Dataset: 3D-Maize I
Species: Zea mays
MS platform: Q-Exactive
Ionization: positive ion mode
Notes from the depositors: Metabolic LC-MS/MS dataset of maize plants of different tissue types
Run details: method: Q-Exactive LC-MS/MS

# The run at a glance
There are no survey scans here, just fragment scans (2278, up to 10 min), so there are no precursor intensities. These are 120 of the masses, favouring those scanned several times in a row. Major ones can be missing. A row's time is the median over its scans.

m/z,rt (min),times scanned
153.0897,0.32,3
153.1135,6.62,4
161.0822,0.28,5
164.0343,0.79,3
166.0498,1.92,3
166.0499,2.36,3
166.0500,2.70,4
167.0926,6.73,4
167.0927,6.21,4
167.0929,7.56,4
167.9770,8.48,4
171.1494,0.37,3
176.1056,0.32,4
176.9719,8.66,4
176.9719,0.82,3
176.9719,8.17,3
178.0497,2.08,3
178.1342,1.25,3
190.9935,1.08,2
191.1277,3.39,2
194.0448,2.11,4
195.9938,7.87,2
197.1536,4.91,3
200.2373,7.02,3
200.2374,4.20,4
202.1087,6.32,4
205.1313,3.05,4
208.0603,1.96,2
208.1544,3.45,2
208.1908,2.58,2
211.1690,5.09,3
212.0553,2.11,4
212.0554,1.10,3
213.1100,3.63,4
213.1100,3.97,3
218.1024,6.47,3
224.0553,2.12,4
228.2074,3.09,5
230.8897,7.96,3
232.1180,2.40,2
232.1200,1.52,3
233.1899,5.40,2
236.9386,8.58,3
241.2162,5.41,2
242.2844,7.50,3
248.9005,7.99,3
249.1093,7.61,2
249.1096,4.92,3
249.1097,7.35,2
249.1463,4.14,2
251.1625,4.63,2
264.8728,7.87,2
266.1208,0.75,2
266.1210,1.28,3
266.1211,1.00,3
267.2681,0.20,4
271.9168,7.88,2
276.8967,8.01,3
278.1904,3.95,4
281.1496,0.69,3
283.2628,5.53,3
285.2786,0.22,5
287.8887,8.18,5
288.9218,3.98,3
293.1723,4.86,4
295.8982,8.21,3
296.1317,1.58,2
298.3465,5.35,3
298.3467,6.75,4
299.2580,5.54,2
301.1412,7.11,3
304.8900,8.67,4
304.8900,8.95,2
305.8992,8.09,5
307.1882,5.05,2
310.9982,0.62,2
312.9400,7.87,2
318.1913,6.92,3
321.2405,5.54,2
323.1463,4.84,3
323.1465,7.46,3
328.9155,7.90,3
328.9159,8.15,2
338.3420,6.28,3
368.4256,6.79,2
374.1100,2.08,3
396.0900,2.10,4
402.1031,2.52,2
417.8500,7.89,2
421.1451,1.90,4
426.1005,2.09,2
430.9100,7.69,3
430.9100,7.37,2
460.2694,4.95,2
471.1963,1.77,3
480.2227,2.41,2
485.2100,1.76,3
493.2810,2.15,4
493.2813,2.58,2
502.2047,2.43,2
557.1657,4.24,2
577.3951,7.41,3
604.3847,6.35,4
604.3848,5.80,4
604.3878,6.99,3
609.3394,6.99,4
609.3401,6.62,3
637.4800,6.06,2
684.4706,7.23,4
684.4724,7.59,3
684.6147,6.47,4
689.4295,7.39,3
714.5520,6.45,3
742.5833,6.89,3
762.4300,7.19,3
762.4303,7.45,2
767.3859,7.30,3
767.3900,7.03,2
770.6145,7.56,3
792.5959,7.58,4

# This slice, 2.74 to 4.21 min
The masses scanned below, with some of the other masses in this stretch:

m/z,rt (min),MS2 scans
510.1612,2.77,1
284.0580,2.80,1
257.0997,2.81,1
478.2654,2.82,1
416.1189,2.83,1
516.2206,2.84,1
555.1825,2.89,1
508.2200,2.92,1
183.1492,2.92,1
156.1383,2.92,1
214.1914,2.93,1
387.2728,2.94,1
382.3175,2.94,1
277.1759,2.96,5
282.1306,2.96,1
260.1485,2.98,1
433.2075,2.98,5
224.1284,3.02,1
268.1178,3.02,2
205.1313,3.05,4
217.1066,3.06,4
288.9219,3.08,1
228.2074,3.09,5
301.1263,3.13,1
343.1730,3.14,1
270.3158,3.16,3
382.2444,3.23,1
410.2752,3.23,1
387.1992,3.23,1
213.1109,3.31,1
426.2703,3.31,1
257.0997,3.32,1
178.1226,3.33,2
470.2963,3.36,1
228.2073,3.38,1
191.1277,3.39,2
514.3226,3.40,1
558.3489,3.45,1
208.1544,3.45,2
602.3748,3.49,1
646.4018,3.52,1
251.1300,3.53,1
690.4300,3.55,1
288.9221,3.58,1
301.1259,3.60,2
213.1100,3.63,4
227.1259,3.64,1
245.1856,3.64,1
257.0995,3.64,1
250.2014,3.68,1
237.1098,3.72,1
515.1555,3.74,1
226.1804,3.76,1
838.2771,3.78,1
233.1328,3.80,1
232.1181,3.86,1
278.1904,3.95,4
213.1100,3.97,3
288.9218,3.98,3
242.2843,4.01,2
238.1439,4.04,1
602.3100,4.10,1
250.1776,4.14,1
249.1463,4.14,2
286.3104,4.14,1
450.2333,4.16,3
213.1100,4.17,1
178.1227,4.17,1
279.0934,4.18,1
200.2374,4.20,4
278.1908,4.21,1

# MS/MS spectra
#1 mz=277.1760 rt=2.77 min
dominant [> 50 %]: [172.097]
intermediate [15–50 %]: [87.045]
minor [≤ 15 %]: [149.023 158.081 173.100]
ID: Ion formula probably C12H25N2O5+. Confidence 0.90.
Peak formulas, by exact mass:
  172.097 = C8H14NO3+
  158.081 = C7H12NO3+
  149.023 = C8H5O3+
  87.045 = C4H7O2+

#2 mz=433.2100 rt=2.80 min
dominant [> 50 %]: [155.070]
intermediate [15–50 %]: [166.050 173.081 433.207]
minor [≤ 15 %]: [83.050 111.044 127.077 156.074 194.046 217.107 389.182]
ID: Low-mass fragments fit 111.044 C6H7O2+, 83.050 C5H7O+.

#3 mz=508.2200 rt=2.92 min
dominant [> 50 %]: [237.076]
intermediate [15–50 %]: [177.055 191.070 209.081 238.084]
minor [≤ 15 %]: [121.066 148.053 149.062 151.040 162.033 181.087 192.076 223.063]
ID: C25H34NO10+; most likely C25H30O10 as [M+NH4]+. No structure assigned. Confidence 0.80.
Peak formulas, by exact mass:
  238.084 = C12H14O5+•
  237.076 = C12H13O5+
  209.081 = C11H13O4+
  191.070 = C11H11O3+
  181.087 = C10H13O3+
  177.055 = C10H9O3+
  151.040 = C8H7O3+
  121.066 = C8H9O+

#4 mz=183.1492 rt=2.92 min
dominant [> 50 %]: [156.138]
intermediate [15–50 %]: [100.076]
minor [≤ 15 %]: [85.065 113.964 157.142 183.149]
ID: C10H19N2O+; most likely C10H18N2O as [M+H]+. No structure assigned. Confidence 0.99.
Peak formulas, by exact mass:
  183.149 = C10H19N2O+ (precursor)
  156.138 = C9H18NO+ loss of HCN
  100.076 = C5H10NO+ loss of C5H9N
  85.065 = C5H9O+ loss of C5H10N2

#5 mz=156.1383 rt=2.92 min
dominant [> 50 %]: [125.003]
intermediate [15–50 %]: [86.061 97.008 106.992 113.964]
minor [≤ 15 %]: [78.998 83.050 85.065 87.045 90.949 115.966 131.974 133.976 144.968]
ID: Ion formula C9H18NO+; adduct and structure open. May be an in-source fragment.

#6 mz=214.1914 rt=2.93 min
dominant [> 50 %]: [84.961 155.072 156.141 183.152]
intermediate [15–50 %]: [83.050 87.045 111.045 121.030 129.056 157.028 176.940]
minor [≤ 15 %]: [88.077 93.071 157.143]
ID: No confident match or formula.

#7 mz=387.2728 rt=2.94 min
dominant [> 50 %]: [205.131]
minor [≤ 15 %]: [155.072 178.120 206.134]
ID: Appears at about the same time as scan 4, and the two masses fit one molecule, C10H18N2O, as [M+H]+ there and [2M+Na]+ here. So this ion is probably C20H36N4NaO2+.
Peak formulas, by exact mass:
  205.131 = C10H18N2NaO+
  178.120 = C9H17NNaO+

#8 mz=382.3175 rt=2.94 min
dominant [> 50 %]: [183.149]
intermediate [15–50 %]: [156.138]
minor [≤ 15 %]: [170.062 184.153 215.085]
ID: Appears at about the same time as scan 4, and together they fit one molecule, C10H18N2O, as [M+H]+ there and [2M+NH4]+ here. That would make the ion C20H40N5O2+.
Peak formulas, by exact mass:
  183.149 = C10H19N2O+
  156.138 = C9H18NO+

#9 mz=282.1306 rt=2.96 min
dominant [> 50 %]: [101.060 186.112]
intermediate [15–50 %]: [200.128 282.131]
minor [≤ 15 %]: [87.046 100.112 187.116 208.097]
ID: Ion formula probably C12H21NNaO5+. Another ion of the same compound would help confirm this. Confidence 0.88.
Peak formulas, by exact mass:
  282.131 = C12H21NNaO5+ (precursor)
  208.097 = C11H14NO3+
  200.128 = C10H18NO3+ loss of C2H3NaO2
  186.112 = C9H16NO3+ loss of C3H5NaO2
  101.060 = C5H9O2+
  100.112 = C6H14N+

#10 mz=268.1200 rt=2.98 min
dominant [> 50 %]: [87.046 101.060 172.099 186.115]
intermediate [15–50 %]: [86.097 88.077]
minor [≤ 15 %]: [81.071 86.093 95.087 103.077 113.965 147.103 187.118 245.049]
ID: Low-mass fragments fit 101.060 C5H9O2+, 86.097 C5H12N+.

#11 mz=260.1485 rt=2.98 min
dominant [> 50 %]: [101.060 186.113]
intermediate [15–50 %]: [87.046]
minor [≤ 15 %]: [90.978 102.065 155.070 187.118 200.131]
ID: Ion formula probably C12H22NO5+. Another ion of the same compound would help confirm this. Confidence 0.55.
Peak formulas, by exact mass:
  186.113 = C9H16NO3+ loss of C3H6O2
  155.070 = C8H11O3+
  101.060 = C5H9O2+

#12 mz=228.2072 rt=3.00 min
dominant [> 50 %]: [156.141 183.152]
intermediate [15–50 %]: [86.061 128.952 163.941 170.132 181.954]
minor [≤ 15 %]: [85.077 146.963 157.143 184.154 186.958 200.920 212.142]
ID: Ion formula probably C12H26N3O+. A better scan would help confirm this. Much of the strong signal is not assigned to this ion.

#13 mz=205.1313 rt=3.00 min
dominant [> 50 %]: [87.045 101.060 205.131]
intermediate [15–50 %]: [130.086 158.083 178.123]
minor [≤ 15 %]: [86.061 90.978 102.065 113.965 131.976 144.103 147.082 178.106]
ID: Ion formula C10H18N2NaO+; adduct and structure open. A better scan would help confirm this. Much of the strong signal is not assigned to this ion.

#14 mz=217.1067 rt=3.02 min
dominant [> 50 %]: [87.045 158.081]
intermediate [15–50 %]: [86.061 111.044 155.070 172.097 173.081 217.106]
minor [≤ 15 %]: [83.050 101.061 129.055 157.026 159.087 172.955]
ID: Ion formula C10H17O5+; adduct and structure open. May be an in-source fragment.

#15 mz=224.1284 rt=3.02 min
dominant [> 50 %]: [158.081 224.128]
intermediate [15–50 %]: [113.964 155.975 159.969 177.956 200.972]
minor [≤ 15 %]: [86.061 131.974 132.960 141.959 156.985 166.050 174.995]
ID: Ion formula probably C12H18NO3+.

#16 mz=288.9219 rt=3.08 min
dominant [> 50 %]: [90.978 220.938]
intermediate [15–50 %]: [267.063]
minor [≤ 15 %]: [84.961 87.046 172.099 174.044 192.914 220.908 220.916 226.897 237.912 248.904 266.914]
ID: Likely inorganic or metal-containing ion. Confidence 0.80.

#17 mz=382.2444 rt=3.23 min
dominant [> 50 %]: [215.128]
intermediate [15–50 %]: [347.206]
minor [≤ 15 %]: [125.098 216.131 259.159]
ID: C17H36NO8+; most likely C17H32O8 as [M+NH4]+. No structure assigned. Much of the strong signal is not assigned to this ion.

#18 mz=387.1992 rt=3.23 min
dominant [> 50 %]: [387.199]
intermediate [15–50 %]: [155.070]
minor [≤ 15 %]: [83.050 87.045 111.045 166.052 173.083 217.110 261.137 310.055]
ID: Comes out with scan 17, and the two masses fit one molecule, C17H32O8, as [M+NH4]+ there and [M+Na]+ here. So this ion is probably C17H32NaO8+.
Peak formulas, by exact mass:
  387.199 = C17H32NaO8+ (precursor)
  155.070 = C8H11O3+
  111.045 = C6H7O2+
  87.045 = C4H7O2+
  83.050 = C5H7O+

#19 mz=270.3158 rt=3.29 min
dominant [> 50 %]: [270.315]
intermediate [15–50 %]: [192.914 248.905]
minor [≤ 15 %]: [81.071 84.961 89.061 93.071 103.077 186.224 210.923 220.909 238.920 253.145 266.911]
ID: Ion formula probably C18H40N+. The call may need more than this one scan.

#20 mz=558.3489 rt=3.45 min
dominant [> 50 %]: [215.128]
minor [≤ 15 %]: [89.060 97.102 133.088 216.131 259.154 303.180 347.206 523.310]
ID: C25H52NO12+; most likely C25H48O12 as [M+NH4]+. No structure assigned. Confidence 0.99.
Peak formulas, by exact mass:
  303.180 = C15H27O6+
  215.128 = C11H19O4+
  97.102 = C7H13+
  89.060 = C4H9O2+
Structure candidates for C25H48O12 [M+NH4]+, most likely first:
  O=C(O)CCCCCCCC(=O)OCCOCCOCCOCCOCCOCCOCCOCCO (in silico), p=0.13
  O=C(CCCCCCCC(=O)OCCOCCOCCOCCO)OCCOCCOCCOCCO (in silico), p=0.09
  not listed, p=0.78

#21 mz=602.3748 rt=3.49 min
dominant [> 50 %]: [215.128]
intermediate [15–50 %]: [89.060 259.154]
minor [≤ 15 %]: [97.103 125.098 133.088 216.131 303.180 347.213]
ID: C27H56NO13+; most likely C27H52O13 as [M+NH4]+. No structure assigned. Confidence 0.98.
Peak formulas, by exact mass:
  303.180 = C15H27O6+
  259.154 = C13H23O5+
  215.128 = C11H19O4+
  89.060 = C4H9O2+
Structure candidates for C27H52O13 [M+NH4]+, most likely first:
  O=C(O)CCCCCCCC(=O)OCCOCCOCCOCCOCCOCCOCCOCCOCCO (in silico), p=0.15
  O=C(CCCCCCCC(=O)OCCOCCOCCOCCOCCO)OCCOCCOCCOCCO (in silico), p=0.07
  not listed, p=0.78

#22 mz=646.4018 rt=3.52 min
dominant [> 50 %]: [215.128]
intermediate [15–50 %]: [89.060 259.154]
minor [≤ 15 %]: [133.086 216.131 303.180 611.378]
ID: C29H60NO14+; most likely C29H56O14 as [M+NH4]+. No structure assigned. Confidence 0.98.
Peak formulas, by exact mass:
  303.180 = C15H27O6+
  215.128 = C11H19O4+
  133.086 = C6H13O3+
  89.060 = C4H9O2+
Structure candidates for C29H56O14 [M+NH4]+, most likely first:
  O=C(O)CCCCCCCC(=O)OCCOCCOCCOCCOCCOCCOCCOCCOCCOCCO (in silico), p=0.16
  not listed, p=0.84

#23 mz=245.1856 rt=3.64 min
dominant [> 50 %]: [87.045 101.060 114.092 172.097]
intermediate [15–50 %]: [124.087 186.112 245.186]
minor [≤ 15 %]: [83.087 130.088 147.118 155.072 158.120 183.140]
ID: Ion formula C12H25N2O3+; adduct and structure open. Confidence 1.00.
Peak formulas, by exact mass:
  245.186 = C12H25N2O3+ (precursor)
  186.112 = C9H16NO3+ loss of C3H9N
  172.097 = C8H14NO3+ loss of C4H11N
  147.118 = C11H15+
  114.092 = C6H12NO+
  101.060 = C5H9O2+
  87.045 = C4H7O2+

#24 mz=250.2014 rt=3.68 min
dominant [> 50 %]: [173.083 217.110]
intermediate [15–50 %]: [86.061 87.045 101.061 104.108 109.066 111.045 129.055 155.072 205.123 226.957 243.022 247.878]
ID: Not annotated.

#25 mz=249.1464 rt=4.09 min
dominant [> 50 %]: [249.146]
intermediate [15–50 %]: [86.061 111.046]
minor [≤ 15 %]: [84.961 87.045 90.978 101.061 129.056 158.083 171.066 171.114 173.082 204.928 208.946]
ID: Ion formula C13H22NaO3+; adduct and structure open. Another ion of the same compound would help confirm this.

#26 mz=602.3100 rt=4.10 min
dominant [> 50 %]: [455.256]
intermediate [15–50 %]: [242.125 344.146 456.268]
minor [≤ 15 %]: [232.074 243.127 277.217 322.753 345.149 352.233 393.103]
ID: Ion formula probably C28H48N3O9S+. Another ion of the same compound would help confirm this. Confidence 0.79.
Peak formulas, by exact mass:
  456.268 = C26H38N3O2S+
  455.256 = C26H35N2O5+
  352.233 = C16H34NO7+
  344.146 = C14H22N3O7+
  277.217 = C18H29O2+
  242.125 = C8H20NO7+

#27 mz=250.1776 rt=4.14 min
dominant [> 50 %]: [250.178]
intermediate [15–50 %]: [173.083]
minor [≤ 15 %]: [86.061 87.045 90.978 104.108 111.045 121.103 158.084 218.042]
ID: Ion formula C13H25NNaO2+; adduct and structure open. Another ion of the same compound would help confirm this.

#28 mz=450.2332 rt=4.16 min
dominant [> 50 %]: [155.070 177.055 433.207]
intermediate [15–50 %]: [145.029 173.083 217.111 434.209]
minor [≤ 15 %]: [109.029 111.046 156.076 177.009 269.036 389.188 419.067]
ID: Ion formula probably C20H36NO10+. Confidence 0.51.
Peak formulas, by exact mass:
  433.207 = C20H33O10+ loss of NH3
  217.111 = C13H15NO2+•
  177.055 = C10H9O3+
  173.083 = C11H11NO+•
  155.070 = C8H11O3+
  145.029 = C9H5O2+
  109.029 = C6H5O2+

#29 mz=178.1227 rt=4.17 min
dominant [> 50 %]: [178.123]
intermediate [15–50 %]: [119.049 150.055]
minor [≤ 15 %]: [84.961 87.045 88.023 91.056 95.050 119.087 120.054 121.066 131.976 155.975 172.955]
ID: Ion formula C11H16NO+; adduct and structure open. A better scan would help confirm this.

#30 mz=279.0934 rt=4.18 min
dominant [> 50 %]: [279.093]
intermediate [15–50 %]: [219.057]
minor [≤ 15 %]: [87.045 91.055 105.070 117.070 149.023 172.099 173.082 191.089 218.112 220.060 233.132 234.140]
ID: Ion formula probably C18H16OP+.

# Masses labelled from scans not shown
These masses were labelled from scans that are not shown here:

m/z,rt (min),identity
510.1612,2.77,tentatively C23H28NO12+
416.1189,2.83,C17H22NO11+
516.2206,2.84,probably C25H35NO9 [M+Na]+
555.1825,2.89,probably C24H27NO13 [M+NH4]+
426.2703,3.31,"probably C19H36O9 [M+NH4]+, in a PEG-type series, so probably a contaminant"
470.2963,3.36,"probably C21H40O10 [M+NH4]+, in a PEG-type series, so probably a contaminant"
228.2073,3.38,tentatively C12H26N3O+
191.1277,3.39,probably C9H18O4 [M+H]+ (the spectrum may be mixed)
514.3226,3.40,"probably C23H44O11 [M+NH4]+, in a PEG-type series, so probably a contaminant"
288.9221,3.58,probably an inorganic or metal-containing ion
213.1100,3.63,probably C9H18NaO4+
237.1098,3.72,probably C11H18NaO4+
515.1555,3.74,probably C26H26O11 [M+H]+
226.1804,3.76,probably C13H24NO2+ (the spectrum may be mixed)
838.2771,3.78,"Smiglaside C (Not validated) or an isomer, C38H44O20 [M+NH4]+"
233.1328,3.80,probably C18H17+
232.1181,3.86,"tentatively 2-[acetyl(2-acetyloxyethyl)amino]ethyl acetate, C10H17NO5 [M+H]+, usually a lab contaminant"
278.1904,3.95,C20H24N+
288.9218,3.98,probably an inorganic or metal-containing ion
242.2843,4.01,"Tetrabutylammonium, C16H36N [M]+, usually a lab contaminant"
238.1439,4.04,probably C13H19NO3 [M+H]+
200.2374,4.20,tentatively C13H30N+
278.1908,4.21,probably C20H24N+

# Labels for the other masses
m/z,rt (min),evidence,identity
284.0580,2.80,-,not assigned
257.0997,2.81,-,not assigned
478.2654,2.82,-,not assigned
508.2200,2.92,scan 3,probably C25H30O10 [M+NH4]+
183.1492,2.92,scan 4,probably C10H18N2O [M+H]+
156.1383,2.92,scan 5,probably C9H18NO+
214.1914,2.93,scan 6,not assigned
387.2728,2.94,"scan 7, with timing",probably [2M+Na]+ of the molecule that gives 183.1492 (C10H18N2O)
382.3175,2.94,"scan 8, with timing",probably [2M+NH4]+ of the molecule that gives 183.1492 (C10H18N2O)
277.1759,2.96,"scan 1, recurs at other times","tentatively C12H25N2O5+ (perhaps background, or a peak's tail)"
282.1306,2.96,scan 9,tentatively C12H21NNaO5+
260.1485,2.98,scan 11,tentatively C12H22NO5+
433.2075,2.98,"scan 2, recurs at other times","not assigned (perhaps background, or a peak's tail)"
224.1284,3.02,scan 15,tentatively C12H18NO3+
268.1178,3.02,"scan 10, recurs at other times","not assigned (perhaps background, or a peak's tail)"
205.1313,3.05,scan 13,probably C10H18N2NaO+ (the spectrum may be mixed)
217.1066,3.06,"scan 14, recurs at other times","probably C10H17O5+ (perhaps background, or a peak's tail)"
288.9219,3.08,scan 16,probably an inorganic or metal-containing ion
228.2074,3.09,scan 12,tentatively C12H26N3O+ (the spectrum may be mixed)
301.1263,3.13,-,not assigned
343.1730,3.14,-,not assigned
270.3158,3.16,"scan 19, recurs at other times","tentatively C18H40N+ (perhaps background, or a peak's tail)"
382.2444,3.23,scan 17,"probably C17H32O8 [M+NH4]+ (the spectrum may be mixed), in a PEG-type series, so probably a contaminant"
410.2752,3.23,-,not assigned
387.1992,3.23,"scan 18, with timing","probably [M+Na]+ of the molecule that gives 382.2444 (C17H32O8), in a PEG-type series, so probably a contaminant"
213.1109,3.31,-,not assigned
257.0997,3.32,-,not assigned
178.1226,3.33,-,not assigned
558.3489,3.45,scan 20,"probably C25H48O12 [M+NH4]+, in a PEG-type series, so probably a contaminant"
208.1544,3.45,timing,probably [M+NH4]+ of the molecule that gives 191.1277 (C9H18O4)
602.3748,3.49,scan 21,"probably C27H52O13 [M+NH4]+, in a PEG-type series, so probably a contaminant"
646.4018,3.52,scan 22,"probably C29H56O14 [M+NH4]+, in a PEG-type series, so probably a contaminant"
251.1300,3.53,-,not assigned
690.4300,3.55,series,"likely an ethoxylated polymer, one of a series with steps of C2H4O"
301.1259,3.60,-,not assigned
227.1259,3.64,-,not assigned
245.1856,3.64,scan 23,C12H25N2O3+
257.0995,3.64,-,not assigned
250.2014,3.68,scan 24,not assigned
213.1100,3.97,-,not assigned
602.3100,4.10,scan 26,tentatively C28H48N3O9S+
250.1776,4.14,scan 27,probably C13H25NNaO2+
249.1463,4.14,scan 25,probably C13H22NaO3+
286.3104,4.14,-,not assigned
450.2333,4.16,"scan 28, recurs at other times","tentatively C20H36NO10+ (perhaps background, or a peak's tail)"
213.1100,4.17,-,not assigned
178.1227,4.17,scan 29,probably C11H16NO+
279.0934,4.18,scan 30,tentatively C18H16OP+

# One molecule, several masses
- At 2.92 min, 3 masses probably come from one molecule, C10H18N2O: 183.1492 [M+H]+, 387.2728 [2M+Na]+ and 382.3175 [2M+NH4]+.
- At 3.23 min, 2 masses probably come from one molecule, C17H32O8, in a PEG-type series, so probably a contaminant: 382.2444 [M+NH4]+ and 387.1992 [M+Na]+.
- At 3.39 min, 2 masses probably come from one molecule, C9H18O4: 191.1277 [M+H]+ and 208.1544 [M+NH4]+.